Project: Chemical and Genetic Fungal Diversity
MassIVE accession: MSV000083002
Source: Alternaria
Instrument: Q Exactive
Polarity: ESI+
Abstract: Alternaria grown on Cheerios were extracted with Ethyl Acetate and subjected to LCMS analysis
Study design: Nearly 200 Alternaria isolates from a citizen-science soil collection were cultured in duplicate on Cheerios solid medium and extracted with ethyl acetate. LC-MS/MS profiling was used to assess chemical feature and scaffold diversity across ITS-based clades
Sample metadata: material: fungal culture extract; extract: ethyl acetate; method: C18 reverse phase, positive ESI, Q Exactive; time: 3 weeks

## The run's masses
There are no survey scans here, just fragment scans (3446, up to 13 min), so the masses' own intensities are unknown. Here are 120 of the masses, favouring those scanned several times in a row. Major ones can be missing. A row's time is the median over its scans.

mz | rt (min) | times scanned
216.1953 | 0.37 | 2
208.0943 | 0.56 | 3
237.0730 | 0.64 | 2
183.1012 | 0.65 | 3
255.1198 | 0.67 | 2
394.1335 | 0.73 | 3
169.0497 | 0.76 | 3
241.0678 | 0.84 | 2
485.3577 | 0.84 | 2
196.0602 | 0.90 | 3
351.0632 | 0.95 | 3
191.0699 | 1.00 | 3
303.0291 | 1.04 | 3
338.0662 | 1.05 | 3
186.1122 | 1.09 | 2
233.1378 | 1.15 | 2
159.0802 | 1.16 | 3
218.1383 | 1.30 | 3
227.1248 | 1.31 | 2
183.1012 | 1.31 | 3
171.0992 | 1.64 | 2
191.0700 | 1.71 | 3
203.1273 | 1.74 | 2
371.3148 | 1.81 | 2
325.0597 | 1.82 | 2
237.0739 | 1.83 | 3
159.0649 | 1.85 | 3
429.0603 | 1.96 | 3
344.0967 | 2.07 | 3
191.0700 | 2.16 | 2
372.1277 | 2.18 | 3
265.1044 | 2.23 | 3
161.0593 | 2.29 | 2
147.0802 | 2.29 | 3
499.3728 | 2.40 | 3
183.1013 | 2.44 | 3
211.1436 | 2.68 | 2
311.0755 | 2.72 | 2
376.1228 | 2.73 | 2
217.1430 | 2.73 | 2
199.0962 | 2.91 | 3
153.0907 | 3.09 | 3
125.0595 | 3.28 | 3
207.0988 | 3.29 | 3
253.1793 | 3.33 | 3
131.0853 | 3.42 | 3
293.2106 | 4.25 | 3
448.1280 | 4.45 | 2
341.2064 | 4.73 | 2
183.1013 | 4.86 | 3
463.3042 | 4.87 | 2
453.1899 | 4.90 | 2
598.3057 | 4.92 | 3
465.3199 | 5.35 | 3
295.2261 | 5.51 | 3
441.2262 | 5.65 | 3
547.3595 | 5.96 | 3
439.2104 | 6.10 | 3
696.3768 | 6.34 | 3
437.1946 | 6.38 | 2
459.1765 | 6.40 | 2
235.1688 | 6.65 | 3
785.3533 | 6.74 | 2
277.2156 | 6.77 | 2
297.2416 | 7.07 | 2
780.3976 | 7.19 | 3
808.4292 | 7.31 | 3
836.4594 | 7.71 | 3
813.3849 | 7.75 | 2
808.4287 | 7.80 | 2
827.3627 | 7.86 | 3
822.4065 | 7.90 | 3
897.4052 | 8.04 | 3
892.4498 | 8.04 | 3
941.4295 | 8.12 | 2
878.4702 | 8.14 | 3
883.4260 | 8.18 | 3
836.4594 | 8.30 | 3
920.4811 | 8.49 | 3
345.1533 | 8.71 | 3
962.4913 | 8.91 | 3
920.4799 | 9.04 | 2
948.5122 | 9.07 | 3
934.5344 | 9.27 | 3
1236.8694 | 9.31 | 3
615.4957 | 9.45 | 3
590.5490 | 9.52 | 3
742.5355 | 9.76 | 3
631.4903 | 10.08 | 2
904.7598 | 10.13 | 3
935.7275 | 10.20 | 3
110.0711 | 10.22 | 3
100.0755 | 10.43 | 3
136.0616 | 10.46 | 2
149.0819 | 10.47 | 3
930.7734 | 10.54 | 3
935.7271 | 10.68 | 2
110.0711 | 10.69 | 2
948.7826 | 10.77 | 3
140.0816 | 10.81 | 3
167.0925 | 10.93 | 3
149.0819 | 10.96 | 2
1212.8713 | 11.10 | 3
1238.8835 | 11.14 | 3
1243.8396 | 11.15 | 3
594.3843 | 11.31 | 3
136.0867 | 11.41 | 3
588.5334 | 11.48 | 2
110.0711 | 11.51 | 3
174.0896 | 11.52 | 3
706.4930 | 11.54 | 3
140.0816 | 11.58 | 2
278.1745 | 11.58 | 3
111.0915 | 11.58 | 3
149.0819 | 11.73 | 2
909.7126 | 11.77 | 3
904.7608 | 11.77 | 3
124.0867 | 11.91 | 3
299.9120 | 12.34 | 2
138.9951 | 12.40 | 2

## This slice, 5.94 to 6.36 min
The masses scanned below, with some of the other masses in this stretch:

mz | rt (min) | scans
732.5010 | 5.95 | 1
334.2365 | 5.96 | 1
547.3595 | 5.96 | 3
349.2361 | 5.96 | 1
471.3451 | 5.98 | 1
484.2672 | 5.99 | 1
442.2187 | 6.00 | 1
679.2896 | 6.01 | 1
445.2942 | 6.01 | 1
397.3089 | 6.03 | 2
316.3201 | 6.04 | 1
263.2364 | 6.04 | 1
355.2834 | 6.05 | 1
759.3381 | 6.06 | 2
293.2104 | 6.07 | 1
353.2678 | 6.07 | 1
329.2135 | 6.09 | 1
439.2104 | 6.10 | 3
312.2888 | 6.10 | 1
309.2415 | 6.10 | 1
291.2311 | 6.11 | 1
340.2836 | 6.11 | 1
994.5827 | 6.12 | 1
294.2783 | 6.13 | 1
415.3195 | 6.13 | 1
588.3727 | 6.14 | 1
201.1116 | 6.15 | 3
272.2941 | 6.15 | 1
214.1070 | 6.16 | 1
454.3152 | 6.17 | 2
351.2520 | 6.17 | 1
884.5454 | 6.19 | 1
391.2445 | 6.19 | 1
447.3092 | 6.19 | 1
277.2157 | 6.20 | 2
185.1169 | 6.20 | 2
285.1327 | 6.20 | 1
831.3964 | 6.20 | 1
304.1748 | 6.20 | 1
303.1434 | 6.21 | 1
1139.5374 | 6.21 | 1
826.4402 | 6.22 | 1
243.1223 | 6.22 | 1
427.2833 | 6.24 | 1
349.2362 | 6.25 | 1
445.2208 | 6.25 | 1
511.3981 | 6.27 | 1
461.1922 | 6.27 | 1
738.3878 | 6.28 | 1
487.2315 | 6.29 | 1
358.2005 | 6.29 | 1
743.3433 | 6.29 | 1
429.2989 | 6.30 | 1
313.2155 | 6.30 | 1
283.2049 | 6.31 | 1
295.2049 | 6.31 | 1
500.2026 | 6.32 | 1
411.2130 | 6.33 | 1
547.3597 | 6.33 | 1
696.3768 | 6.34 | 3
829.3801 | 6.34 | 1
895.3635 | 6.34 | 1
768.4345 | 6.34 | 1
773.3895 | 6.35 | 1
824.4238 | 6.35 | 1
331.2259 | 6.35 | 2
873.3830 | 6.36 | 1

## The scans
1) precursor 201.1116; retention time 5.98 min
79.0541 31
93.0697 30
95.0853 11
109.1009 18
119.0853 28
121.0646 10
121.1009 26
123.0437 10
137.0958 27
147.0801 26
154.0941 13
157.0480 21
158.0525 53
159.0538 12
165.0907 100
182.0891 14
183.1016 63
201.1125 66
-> C10H17O4+; most likely C10H16O4 as [M+H]+. No structure assigned.
Peak formulas, by exact mass:
201.1125 C10H17O4+ precursor
183.1016 C10H15O3+ loss of H2O
165.0907 C10H13O2+ loss of 2 H2O
147.0801 C10H11O+ loss of 3 H2O
137.0958 C9H13O+ loss of CH2O2 + H2O
123.0437 C7H7O2+
121.1009 C9H13+ loss of CH4O4
121.0646 C8H9O+
119.0853 C9H11+
109.1009 C8H13+ loss of C2H4O4
95.0853 C7H11+
93.0697 C7H9+
79.0541 C6H7+

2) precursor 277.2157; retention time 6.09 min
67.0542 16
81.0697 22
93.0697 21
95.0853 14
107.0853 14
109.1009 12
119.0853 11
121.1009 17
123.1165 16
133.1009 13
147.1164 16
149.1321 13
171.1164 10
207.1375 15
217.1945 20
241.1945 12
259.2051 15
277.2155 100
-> Ion formula C18H29O2+; adduct and structure open. Class: Fatty Acyls. May be an in-source fragment.
Peak formulas, by exact mass:
277.2155 C18H29O2+ precursor
259.2051 C18H27O+ loss of H2O
241.1945 C18H25+ loss of 2 H2O
217.1945 C16H25+ loss of C2H4O2
207.1375 C13H19O2+ loss of C5H10
149.1321 C11H17+
147.1164 C11H15+
133.1009 C10H13+
123.1165 C9H15+
121.1009 C9H13+
119.0853 C9H11+
109.1009 C8H13+
107.0853 C8H11+
95.0853 C7H11+
93.0697 C7H9+
81.0697 C6H9+
67.0542 C5H7+

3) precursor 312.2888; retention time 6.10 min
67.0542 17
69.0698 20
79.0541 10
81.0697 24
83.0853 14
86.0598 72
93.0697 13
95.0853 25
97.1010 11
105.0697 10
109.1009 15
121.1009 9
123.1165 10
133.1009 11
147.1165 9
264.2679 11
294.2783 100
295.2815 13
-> A weak lead: SPB 19:2;O2, C19H37NO2, [M+H]+.
Peak formulas, by exact mass:
294.2783 C19H36NO+ loss of H2O
264.2679 C18H34N+ loss of CH4O2
147.1165 C11H15+
133.1009 C10H13+
123.1165 C9H15+
121.1009 C9H13+
109.1009 C8H13+
105.0697 C8H9+
97.1010 C7H13+
95.0853 C7H11+
93.0697 C7H9+
86.0598 C4H8NO+
83.0853 C6H11+
81.0697 C6H9+
79.0541 C6H7+
69.0698 C5H9+
67.0542 C5H7+

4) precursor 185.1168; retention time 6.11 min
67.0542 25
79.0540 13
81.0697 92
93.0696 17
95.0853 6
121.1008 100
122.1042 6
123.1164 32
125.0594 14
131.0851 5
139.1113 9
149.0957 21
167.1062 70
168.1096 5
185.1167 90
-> C10H17O3+; most likely C10H16O3 as [M+H]+. No structure assigned.
Peak formulas, by exact mass:
185.1167 C10H17O3+ precursor
167.1062 C10H15O2+ loss of H2O
149.0957 C10H13O+ loss of 2 H2O
139.1113 C9H15O+ loss of CH2O2
131.0851 C10H11+ loss of 3 H2O
125.0594 C7H9O2+ loss of C3H8O
123.1164 C9H15+ loss of CH2O3
121.1008 C9H13+ loss of CH2O2 + H2O
95.0853 C7H11+ loss of C3H6O3
93.0696 C7H9+ loss of C3H8O3
81.0697 C6H9+
79.0540 C6H7+
67.0542 C5H7+

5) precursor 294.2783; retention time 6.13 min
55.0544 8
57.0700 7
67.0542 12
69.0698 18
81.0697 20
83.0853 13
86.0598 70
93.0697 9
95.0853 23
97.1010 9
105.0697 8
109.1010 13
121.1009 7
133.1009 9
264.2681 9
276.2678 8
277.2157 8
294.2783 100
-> Appears at about the same time as scan 3, and the two masses fit one molecule, C19H37NO2, as [M+H]+ there and [M+H-H2O]+ here. The ion is then C19H36NO+.
Peak formulas, by exact mass:
294.2783 C19H36NO+ precursor
276.2678 C19H34N+ loss of H2O
264.2681 C18H34N+ loss of CH2O
133.1009 C10H13+
121.1009 C9H13+
109.1010 C8H13+
105.0697 C8H9+
97.1010 C7H13+
95.0853 C7H11+
93.0697 C7H9+
86.0598 C4H8NO+
83.0853 C6H11+
81.0697 C6H9+
69.0698 C5H9+
67.0542 C5H7+
57.0700 C4H9+
55.0544 C4H7+

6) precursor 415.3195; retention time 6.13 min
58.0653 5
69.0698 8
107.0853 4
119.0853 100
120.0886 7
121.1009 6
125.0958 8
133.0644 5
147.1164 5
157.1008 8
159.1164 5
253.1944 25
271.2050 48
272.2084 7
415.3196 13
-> Formula C27H42O3, ion [M+H]+. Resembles diosgenin (CC1CCC2(OC1)OC1CC3C4CC=C5CC(O)CCC5(C)C4CCC3(C)C1C2C) but not peak for peak; possibly an isomer. Compound class: Lipids and lipid-like molecules / Prenol lipids.
Peak formulas, by exact mass:
415.3196 C27H43O3+ precursor
271.2050 C19H27O+
253.1944 C19H25+
159.1164 C12H15+
157.1008 C12H13+
147.1164 C11H15+
121.1009 C9H13+
119.0853 C9H11+
107.0853 C8H11+

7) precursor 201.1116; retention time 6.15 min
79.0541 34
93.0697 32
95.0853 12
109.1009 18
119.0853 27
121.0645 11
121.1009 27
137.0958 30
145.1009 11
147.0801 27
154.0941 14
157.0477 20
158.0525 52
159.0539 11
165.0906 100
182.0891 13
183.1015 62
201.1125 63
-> C10H17O4+; most likely C10H16O4 as [M+H]+. No structure assigned.
Peak formulas, by exact mass:
201.1125 C10H17O4+ precursor
183.1015 C10H15O3+ loss of H2O
165.0906 C10H13O2+ loss of 2 H2O
147.0801 C10H11O+ loss of 3 H2O
137.0958 C9H13O+ loss of CH2O2 + H2O
121.1009 C9H13+ loss of CH4O4
121.0645 C8H9O+
119.0853 C9H11+
109.1009 C8H13+ loss of C2H4O4
95.0853 C7H11+
93.0697 C7H9+
79.0541 C6H7+

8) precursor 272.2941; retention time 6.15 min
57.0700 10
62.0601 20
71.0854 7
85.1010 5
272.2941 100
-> C17H38NO+; most likely C17H37NO as [M+H]+. No structure assigned.
Peak formulas, by exact mass:
272.2941 C17H38NO+ precursor
85.1010 C6H13+
71.0854 C5H11+
62.0601 C2H8NO+
57.0700 C4H9+
Possible structures for C17H37NO [M+H]+ (probability):
CCCCCCCCCCCCCC(C)NCCO (in silico) 0.12
2-pentadecoxyethanamine, CCCCCCCCCCCCCCCOCCN 0.10
not listed 0.78

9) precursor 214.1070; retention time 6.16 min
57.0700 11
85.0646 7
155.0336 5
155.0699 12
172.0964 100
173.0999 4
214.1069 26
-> Ion formula C10H16NO4+; adduct and structure open.
Peak formulas, by exact mass:
214.1069 C10H16NO4+ precursor
172.0964 C8H14NO3+ loss of C2H2O
155.0699 C8H11O3+ loss of C2H5NO
155.0336 C7H7O4+ loss of C3H9N
85.0646 C5H9O+
57.0700 C4H9+

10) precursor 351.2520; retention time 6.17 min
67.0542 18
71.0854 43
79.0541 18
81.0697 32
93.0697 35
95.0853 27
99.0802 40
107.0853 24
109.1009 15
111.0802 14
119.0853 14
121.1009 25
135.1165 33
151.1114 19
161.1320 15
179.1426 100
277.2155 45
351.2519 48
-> Ion formula C21H35O4+; adduct and structure open.
Peak formulas, by exact mass:
351.2519 C21H35O4+ precursor
277.2155 C18H29O2+ loss of C3H6O2
179.1426 C12H19O+
161.1320 C12H17+
151.1114 C10H15O+
135.1165 C10H15+
121.1009 C9H13+
119.0853 C9H11+
111.0802 C7H11O+
109.1009 C8H13+
107.0853 C8H11+
99.0802 C6H11O+
95.0853 C7H11+
93.0697 C7H9+
81.0697 C6H9+
79.0541 C6H7+
71.0854 C5H11+
67.0542 C5H7+

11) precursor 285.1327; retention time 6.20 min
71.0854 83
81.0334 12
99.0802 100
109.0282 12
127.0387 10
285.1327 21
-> Ion formula probably C14H21O6+.
Peak formulas, by exact mass:
285.1327 C14H21O6+ precursor
127.0387 C6H7O3+
109.0282 C6H5O2+
99.0802 C6H11O+
81.0334 C5H5O+
71.0854 C5H11+

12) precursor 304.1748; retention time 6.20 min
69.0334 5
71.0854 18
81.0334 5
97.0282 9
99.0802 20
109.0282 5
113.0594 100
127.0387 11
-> Ion formula C14H26NO6+; adduct and structure open.
Peak formulas, by exact mass:
127.0387 C6H7O3+
113.0594 C6H9O2+
109.0282 C6H5O2+
99.0802 C6H11O+
97.0282 C5H5O2+
81.0334 C5H5O+
71.0854 C5H11+
69.0334 C4H5O+

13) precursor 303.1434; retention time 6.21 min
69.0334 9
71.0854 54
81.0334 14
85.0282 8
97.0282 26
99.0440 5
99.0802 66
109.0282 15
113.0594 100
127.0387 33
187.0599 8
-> Ion formula C14H23O7+; adduct and structure open.
Peak formulas, by exact mass:
187.0599 C8H11O5+
127.0387 C6H7O3+
113.0594 C6H9O2+
109.0282 C6H5O2+
99.0802 C6H11O+
99.0440 C5H7O2+
97.0282 C5H5O2+
85.0282 C4H5O2+
81.0334 C5H5O+
71.0854 C5H11+
69.0334 C4H5O+

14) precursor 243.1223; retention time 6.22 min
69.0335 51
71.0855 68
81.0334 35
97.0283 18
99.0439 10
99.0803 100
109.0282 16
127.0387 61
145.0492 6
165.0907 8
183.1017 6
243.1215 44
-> Ion formula C12H19O5+; adduct and structure open.
Peak formulas, by exact mass:
243.1215 C12H19O5+ precursor
183.1017 C10H15O3+ loss of C2H4O2
165.0907 C10H13O2+ loss of C2H6O3
145.0492 C6H9O4+ loss of C6H10O
127.0387 C6H7O3+
109.0282 C6H5O2+
99.0803 C6H11O+
99.0439 C5H7O2+
97.0283 C5H5O2+
81.0334 C5H5O+
71.0855 C5H11+
69.0335 C4H5O+

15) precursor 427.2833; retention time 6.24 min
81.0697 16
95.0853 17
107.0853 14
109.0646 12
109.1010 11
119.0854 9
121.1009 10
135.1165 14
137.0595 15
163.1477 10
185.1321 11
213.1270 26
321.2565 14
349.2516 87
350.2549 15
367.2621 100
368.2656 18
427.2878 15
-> Ion formula C27H39O4+; adduct and structure open.
Peak formulas, by exact mass:
427.2878 C27H39O4+ precursor
367.2621 C25H35O2+ loss of C2H4O2
349.2516 C25H33O+ loss of C2H6O3
321.2565 C24H33+
213.1270 C15H17O+
185.1321 C14H17+
163.1477 C12H19+
137.0595 C8H9O2+
135.1165 C10H15+
121.1009 C9H13+
119.0854 C9H11+
109.1010 C8H13+
109.0646 C7H9O+
107.0853 C8H11+
95.0853 C7H11+
81.0697 C6H9+

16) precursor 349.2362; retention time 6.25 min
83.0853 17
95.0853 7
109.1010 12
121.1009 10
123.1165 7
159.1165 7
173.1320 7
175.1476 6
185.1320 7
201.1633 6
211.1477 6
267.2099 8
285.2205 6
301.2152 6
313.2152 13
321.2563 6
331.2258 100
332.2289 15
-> C21H33O4+; most likely C21H32O4 as [M+H]+. No structure assigned.
Peak formulas, by exact mass:
331.2258 C21H31O3+ loss of H2O
313.2152 C21H29O2+ loss of 2 H2O
301.2152 C20H29O2+ loss of CH4O2
285.2205 C20H29O+ loss of CH2O2 + H2O
267.2099 C20H27+
201.1633 C15H21+
185.1320 C14H17+
175.1476 C13H19+
173.1320 C13H17+
159.1165 C12H15+
123.1165 C9H15+
121.1009 C9H13+
109.1010 C8H13+
95.0853 C7H11+
83.0853 C6H11+

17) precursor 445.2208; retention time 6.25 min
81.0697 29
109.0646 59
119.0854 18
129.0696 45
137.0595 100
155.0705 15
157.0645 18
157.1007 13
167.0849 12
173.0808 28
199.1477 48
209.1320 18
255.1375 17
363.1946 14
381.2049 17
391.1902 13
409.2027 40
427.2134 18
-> Ion formula C25H33O7+; adduct and structure open.
Peak formulas, by exact mass:
391.1902 C25H27O4+ loss of 3 H2O
381.2049 C24H29O4+ loss of CH2O2 + H2O
363.1946 C24H27O3+
255.1375 C17H19O2+
209.1320 C16H17+
199.1477 C15H19+
173.0808 C8H13O4+
167.0849 C13H11+
157.1007 C12H13+
157.0645 C11H9O+
155.0705 C8H11O3+
137.0595 C8H9O2+
129.0696 C10H9+
119.0854 C9H11+
109.0646 C7H9O+
81.0697 C6H9+

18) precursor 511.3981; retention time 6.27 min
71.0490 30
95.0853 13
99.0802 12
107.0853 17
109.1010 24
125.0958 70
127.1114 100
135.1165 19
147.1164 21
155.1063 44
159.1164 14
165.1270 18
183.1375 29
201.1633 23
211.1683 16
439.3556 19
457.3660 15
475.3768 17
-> C30H55O6+; most likely C30H54O6 as [M+H]+. No structure assigned.
Peak formulas, by exact mass:
475.3768 C30H51O4+ loss of 2 H2O
457.3660 C30H49O3+ loss of 3 H2O
439.3556 C30H47O2+
211.1683 C13H23O2+
201.1633 C15H21+
183.1375 C11H19O2+
165.1270 C11H17O+
159.1164 C12H15+
155.1063 C9H15O2+
147.1164 C11H15+
135.1165 C10H15+
127.1114 C8H15O+
125.0958 C8H13O+
109.1010 C8H13+
107.0853 C8H11+
99.0802 C6H11O+
95.0853 C7H11+
71.0490 C4H7O+

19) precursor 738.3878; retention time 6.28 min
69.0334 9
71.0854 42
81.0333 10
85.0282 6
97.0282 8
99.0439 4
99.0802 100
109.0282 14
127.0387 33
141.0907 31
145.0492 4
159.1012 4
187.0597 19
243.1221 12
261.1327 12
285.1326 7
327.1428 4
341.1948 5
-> C34H60NO16+; most likely C34H56O16 as [M+NH4]+. No structure assigned. Class: Saccharolipids.
Peak formulas, by exact mass:
341.1948 C18H29O6+
327.1428 C16H23O7+
285.1326 C14H21O6+
261.1327 C12H21O6+
243.1221 C12H19O5+
187.0597 C8H11O5+
159.1012 C8H15O3+
145.0492 C6H9O4+
141.0907 C8H13O2+
127.0387 C6H7O3+
109.0282 C6H5O2+
99.0802 C6H11O+
99.0439 C5H7O2+
97.0282 C5H5O2+
85.0282 C4H5O2+
81.0333 C5H5O+
71.0854 C5H11+
69.0334 C4H5O+

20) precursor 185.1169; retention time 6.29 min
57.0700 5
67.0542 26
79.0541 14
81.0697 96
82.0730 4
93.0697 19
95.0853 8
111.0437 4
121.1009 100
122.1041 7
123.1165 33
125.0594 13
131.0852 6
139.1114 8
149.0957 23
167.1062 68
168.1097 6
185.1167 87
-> C10H17O3+; most likely C10H16O3 as [M+H]+. No structure assigned.
Peak formulas, by exact mass:
185.1167 C10H17O3+ precursor
167.1062 C10H15O2+ loss of H2O
149.0957 C10H13O+ loss of 2 H2O
139.1114 C9H15O+ loss of CH2O2
131.0852 C10H11+ loss of 3 H2O
125.0594 C7H9O2+ loss of C3H8O
123.1165 C9H15+ loss of CH2O3
121.1009 C9H13+ loss of CH2O2 + H2O
111.0437 C6H7O2+ loss of C4H10O
95.0853 C7H11+ loss of C3H6O3
93.0697 C7H9+ loss of C3H8O3
81.0697 C6H9+
79.0541 C6H7+
67.0542 C5H7+
57.0700 C4H9+

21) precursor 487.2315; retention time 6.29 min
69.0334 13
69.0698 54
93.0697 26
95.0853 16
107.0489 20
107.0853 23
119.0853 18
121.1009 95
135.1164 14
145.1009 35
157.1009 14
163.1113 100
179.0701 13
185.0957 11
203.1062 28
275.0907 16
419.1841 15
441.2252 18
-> Ion formula probably C27H35O8+.
Peak formulas, by exact mass:
441.2252 C26H33O6+ loss of CH2O2
419.1841 C26H27O5+
275.0907 C15H15O5+
203.1062 C13H15O2+
185.0957 C13H13O+
179.0701 C10H11O3+
163.1113 C11H15O+
157.1009 C12H13+
145.1009 C11H13+
135.1164 C10H15+
121.1009 C9H13+
119.0853 C9H11+
107.0853 C8H11+
107.0489 C7H7O+
95.0853 C7H11+
93.0697 C7H9+
69.0698 C5H9+
69.0334 C4H5O+

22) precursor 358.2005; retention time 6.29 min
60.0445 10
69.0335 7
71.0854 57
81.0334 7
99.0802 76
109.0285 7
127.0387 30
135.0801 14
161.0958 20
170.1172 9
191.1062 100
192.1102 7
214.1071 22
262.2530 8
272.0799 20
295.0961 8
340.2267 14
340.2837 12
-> Ion formula C21H28NO4+; adduct and structure open. Class: Benzene and substituted derivatives.
Peak formulas, by exact mass:
214.1071 C10H16NO4+
191.1062 C12H15O2+
170.1172 C9H16NO2+
161.0958 C11H13O+
135.0801 C9H11O+
127.0387 C6H7O3+
109.0285 C6H5O2+
99.0802 C6H11O+
81.0334 C5H5O+
71.0854 C5H11+
69.0335 C4H5O+

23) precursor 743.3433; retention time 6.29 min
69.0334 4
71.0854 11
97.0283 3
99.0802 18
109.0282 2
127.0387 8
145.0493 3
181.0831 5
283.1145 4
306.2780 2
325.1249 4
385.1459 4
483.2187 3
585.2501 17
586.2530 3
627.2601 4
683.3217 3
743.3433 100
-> Comes out with scan 19, and the two masses fit one molecule, C34H56O16, as [M+NH4]+ there and [M+Na]+ here. That would make the ion C34H56NaO16+.
Peak formulas, by exact mass:
743.3433 C34H56NaO16+ precursor
683.3217 C32H52NaO14+ loss of C2H4O2
627.2601 C28H44NaO14+
585.2501 C26H42NaO13+
483.2187 C22H36NaO10+
385.1459 C16H26NaO9+
325.1249 C14H22NaO7+
283.1145 C12H20NaO6+
181.0831 C8H14NaO3+
145.0493 C6H9O4+
127.0387 C6H7O3+
109.0282 C6H5O2+
99.0802 C6H11O+
97.0283 C5H5O2+
71.0854 C5H11+
69.0334 C4H5O+

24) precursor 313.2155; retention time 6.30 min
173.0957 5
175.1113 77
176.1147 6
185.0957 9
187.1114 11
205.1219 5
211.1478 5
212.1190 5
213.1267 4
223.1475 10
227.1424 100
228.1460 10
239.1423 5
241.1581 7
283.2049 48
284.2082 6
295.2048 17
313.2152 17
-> Comes out with scan 16, and the two masses fit one molecule, C21H32O4, as [M+H]+ there and [M+H-2H2O]+ here. That would make the ion C21H29O2+.
Peak formulas, by exact mass:
313.2152 C21H29O2+ precursor
295.2048 C21H27O+ loss of H2O
283.2049 C20H27O+ loss of CH2O
241.1581 C17H21O+ loss of C4H8O
239.1423 C17H19O+ loss of C4H10O
227.1424 C16H19O+ loss of C5H10O
223.1475 C17H19+ loss of C4H10O2
213.1267 C15H17O+
211.1478 C16H19+
205.1219 C13H17O2+
187.1114 C13H15O+
185.0957 C13H13O+
175.1113 C12H15O+
173.0957 C12H13O+

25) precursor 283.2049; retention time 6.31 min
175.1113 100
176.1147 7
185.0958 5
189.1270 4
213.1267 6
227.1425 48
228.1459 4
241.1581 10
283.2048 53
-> Ion formula C20H27O+; adduct and structure open.
Peak formulas, by exact mass:
283.2048 C20H27O+ precursor
241.1581 C17H21O+ loss of C3H6
227.1425 C16H19O+ loss of C4H8
213.1267 C15H17O+ loss of C5H10
189.1270 C13H17O+ loss of C7H10
185.0958 C13H13O+ loss of C7H14
175.1113 C12H15O+

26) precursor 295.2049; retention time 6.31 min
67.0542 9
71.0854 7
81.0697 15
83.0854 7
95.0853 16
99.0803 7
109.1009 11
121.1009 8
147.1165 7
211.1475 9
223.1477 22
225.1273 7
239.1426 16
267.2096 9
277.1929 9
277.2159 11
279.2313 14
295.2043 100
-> Ion formula C21H27O+; adduct and structure open.
Peak formulas, by exact mass:
295.2043 C21H27O+ precursor
267.2096 C20H27+ loss of CO
239.1426 C17H19O+ loss of C4H8
225.1273 C16H17O+ loss of C5H10
223.1477 C17H19+ loss of C4H8O
211.1475 C16H19+ loss of C5H8O
147.1165 C11H15+
121.1009 C9H13+
109.1009 C8H13+
99.0803 C6H11O+
95.0853 C7H11+
83.0854 C6H11+
81.0697 C6H9+
71.0854 C5H11+
67.0542 C5H7+

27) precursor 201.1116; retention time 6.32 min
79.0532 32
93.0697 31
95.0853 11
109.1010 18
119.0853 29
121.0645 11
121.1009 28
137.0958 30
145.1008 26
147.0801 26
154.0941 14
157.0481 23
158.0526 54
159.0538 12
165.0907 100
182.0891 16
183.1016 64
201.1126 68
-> C10H17O4+; most likely C10H16O4 as [M+H]+. No structure assigned.
Peak formulas, by exact mass:
201.1126 C10H17O4+ precursor
183.1016 C10H15O3+ loss of H2O
165.0907 C10H13O2+ loss of 2 H2O
147.0801 C10H11O+ loss of 3 H2O
137.0958 C9H13O+ loss of CH2O2 + H2O
121.1009 C9H13+ loss of CH4O4
121.0645 C8H9O+
119.0853 C9H11+
109.1010 C8H13+ loss of C2H4O4
95.0853 C7H11+
93.0697 C7H9+
79.0532 C6H7+

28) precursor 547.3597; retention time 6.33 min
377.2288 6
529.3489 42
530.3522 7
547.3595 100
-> C30H52NaO7+; most likely C30H52O7 as [M+Na]+. No structure assigned. Class: Prenol lipids.
Peak formulas, by exact mass:
547.3595 C30H52NaO7+ precursor
529.3489 C30H50NaO6+ loss of H2O
377.2288 C20H34NaO5+

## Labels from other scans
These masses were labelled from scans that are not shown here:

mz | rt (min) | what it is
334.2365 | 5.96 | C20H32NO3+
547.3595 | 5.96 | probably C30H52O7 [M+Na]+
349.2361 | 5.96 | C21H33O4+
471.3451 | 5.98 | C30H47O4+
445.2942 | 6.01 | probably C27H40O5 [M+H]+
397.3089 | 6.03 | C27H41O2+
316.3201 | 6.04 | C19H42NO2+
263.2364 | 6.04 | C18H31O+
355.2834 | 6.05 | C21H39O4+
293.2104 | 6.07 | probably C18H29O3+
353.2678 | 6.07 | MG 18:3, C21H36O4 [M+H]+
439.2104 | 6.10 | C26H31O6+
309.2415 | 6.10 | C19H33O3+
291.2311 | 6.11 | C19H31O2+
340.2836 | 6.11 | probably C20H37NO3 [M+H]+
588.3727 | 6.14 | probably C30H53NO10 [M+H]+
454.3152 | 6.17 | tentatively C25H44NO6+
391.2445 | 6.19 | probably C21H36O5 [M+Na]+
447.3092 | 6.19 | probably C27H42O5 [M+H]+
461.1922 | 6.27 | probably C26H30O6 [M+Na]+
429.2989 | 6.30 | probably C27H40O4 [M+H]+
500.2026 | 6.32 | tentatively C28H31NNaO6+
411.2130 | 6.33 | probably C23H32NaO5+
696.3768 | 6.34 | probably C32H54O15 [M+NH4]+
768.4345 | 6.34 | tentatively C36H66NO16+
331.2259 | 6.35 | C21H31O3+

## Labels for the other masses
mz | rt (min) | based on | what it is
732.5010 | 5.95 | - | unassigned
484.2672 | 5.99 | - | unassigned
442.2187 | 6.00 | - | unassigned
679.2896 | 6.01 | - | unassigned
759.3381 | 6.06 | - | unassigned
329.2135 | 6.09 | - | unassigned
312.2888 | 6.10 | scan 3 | tentatively SPB 19:2;O2, C19H37NO2 [M+H]+
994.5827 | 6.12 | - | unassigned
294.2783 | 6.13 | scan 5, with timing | probably [M+H-H2O]+ of the molecule that gives 312.2888 (tentatively SPB 19:2;O2)
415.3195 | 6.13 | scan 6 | tentatively diosgenin or an isomer, C27H42O3 [M+H]+
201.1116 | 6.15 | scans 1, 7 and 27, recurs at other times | probably C10H16O4 [M+H]+ (perhaps background, or a peak's tail)
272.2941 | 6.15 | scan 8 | probably C17H37NO [M+H]+
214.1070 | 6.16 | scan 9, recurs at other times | C10H16NO4+ (perhaps background, or a peak's tail)
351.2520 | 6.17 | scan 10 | C21H35O4+
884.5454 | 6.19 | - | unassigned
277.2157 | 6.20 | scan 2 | C18H29O2+
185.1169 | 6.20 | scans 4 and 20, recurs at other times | probably C10H16O3 [M+H]+ (perhaps background, or a peak's tail)
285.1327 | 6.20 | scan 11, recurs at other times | tentatively C14H21O6+ (perhaps background, or a peak's tail)
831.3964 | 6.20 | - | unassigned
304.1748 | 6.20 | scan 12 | C14H26NO6+
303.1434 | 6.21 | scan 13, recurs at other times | C14H23O7+ (perhaps background, or a peak's tail)
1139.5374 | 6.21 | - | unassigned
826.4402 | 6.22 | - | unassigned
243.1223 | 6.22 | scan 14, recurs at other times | C12H19O5+ (perhaps background, or a peak's tail)
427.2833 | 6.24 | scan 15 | C27H39O4+
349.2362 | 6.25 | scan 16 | probably C21H32O4 [M+H]+
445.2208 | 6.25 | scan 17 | C25H33O7+
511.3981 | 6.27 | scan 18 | probably C30H54O6 [M+H]+
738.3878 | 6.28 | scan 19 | probably C34H56O16 [M+NH4]+
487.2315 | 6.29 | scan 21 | tentatively C27H35O8+
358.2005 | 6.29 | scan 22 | C21H28NO4+
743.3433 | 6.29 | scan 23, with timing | probably [M+Na]+ of the molecule that gives 738.3878 (C34H56O16)
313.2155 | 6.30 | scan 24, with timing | probably [M+H-2H2O]+ of the molecule that gives 349.2362 (C21H32O4)
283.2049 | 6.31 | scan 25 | C20H27O+
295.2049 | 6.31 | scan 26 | C21H27O+
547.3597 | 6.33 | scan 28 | probably C30H52O7 [M+Na]+
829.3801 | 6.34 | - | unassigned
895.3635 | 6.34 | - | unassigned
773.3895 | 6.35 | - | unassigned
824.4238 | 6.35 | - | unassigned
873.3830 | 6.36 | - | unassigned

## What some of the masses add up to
- At 6.10 min, 2 masses probably come from one molecule, tentatively SPB 19:2;O2 (C19H37NO2): 312.2888 [M+H]+ and 294.2783 [M+H-H2O]+.
- At 6.25 min, 2 masses probably come from one molecule, C21H32O4: 349.2362 [M+H]+ and 313.2155 [M+H-2H2O]+.
- At 6.28 min, 2 masses probably come from one molecule, C34H56O16: 738.3878 [M+NH4]+ and 743.3433 [M+Na]+.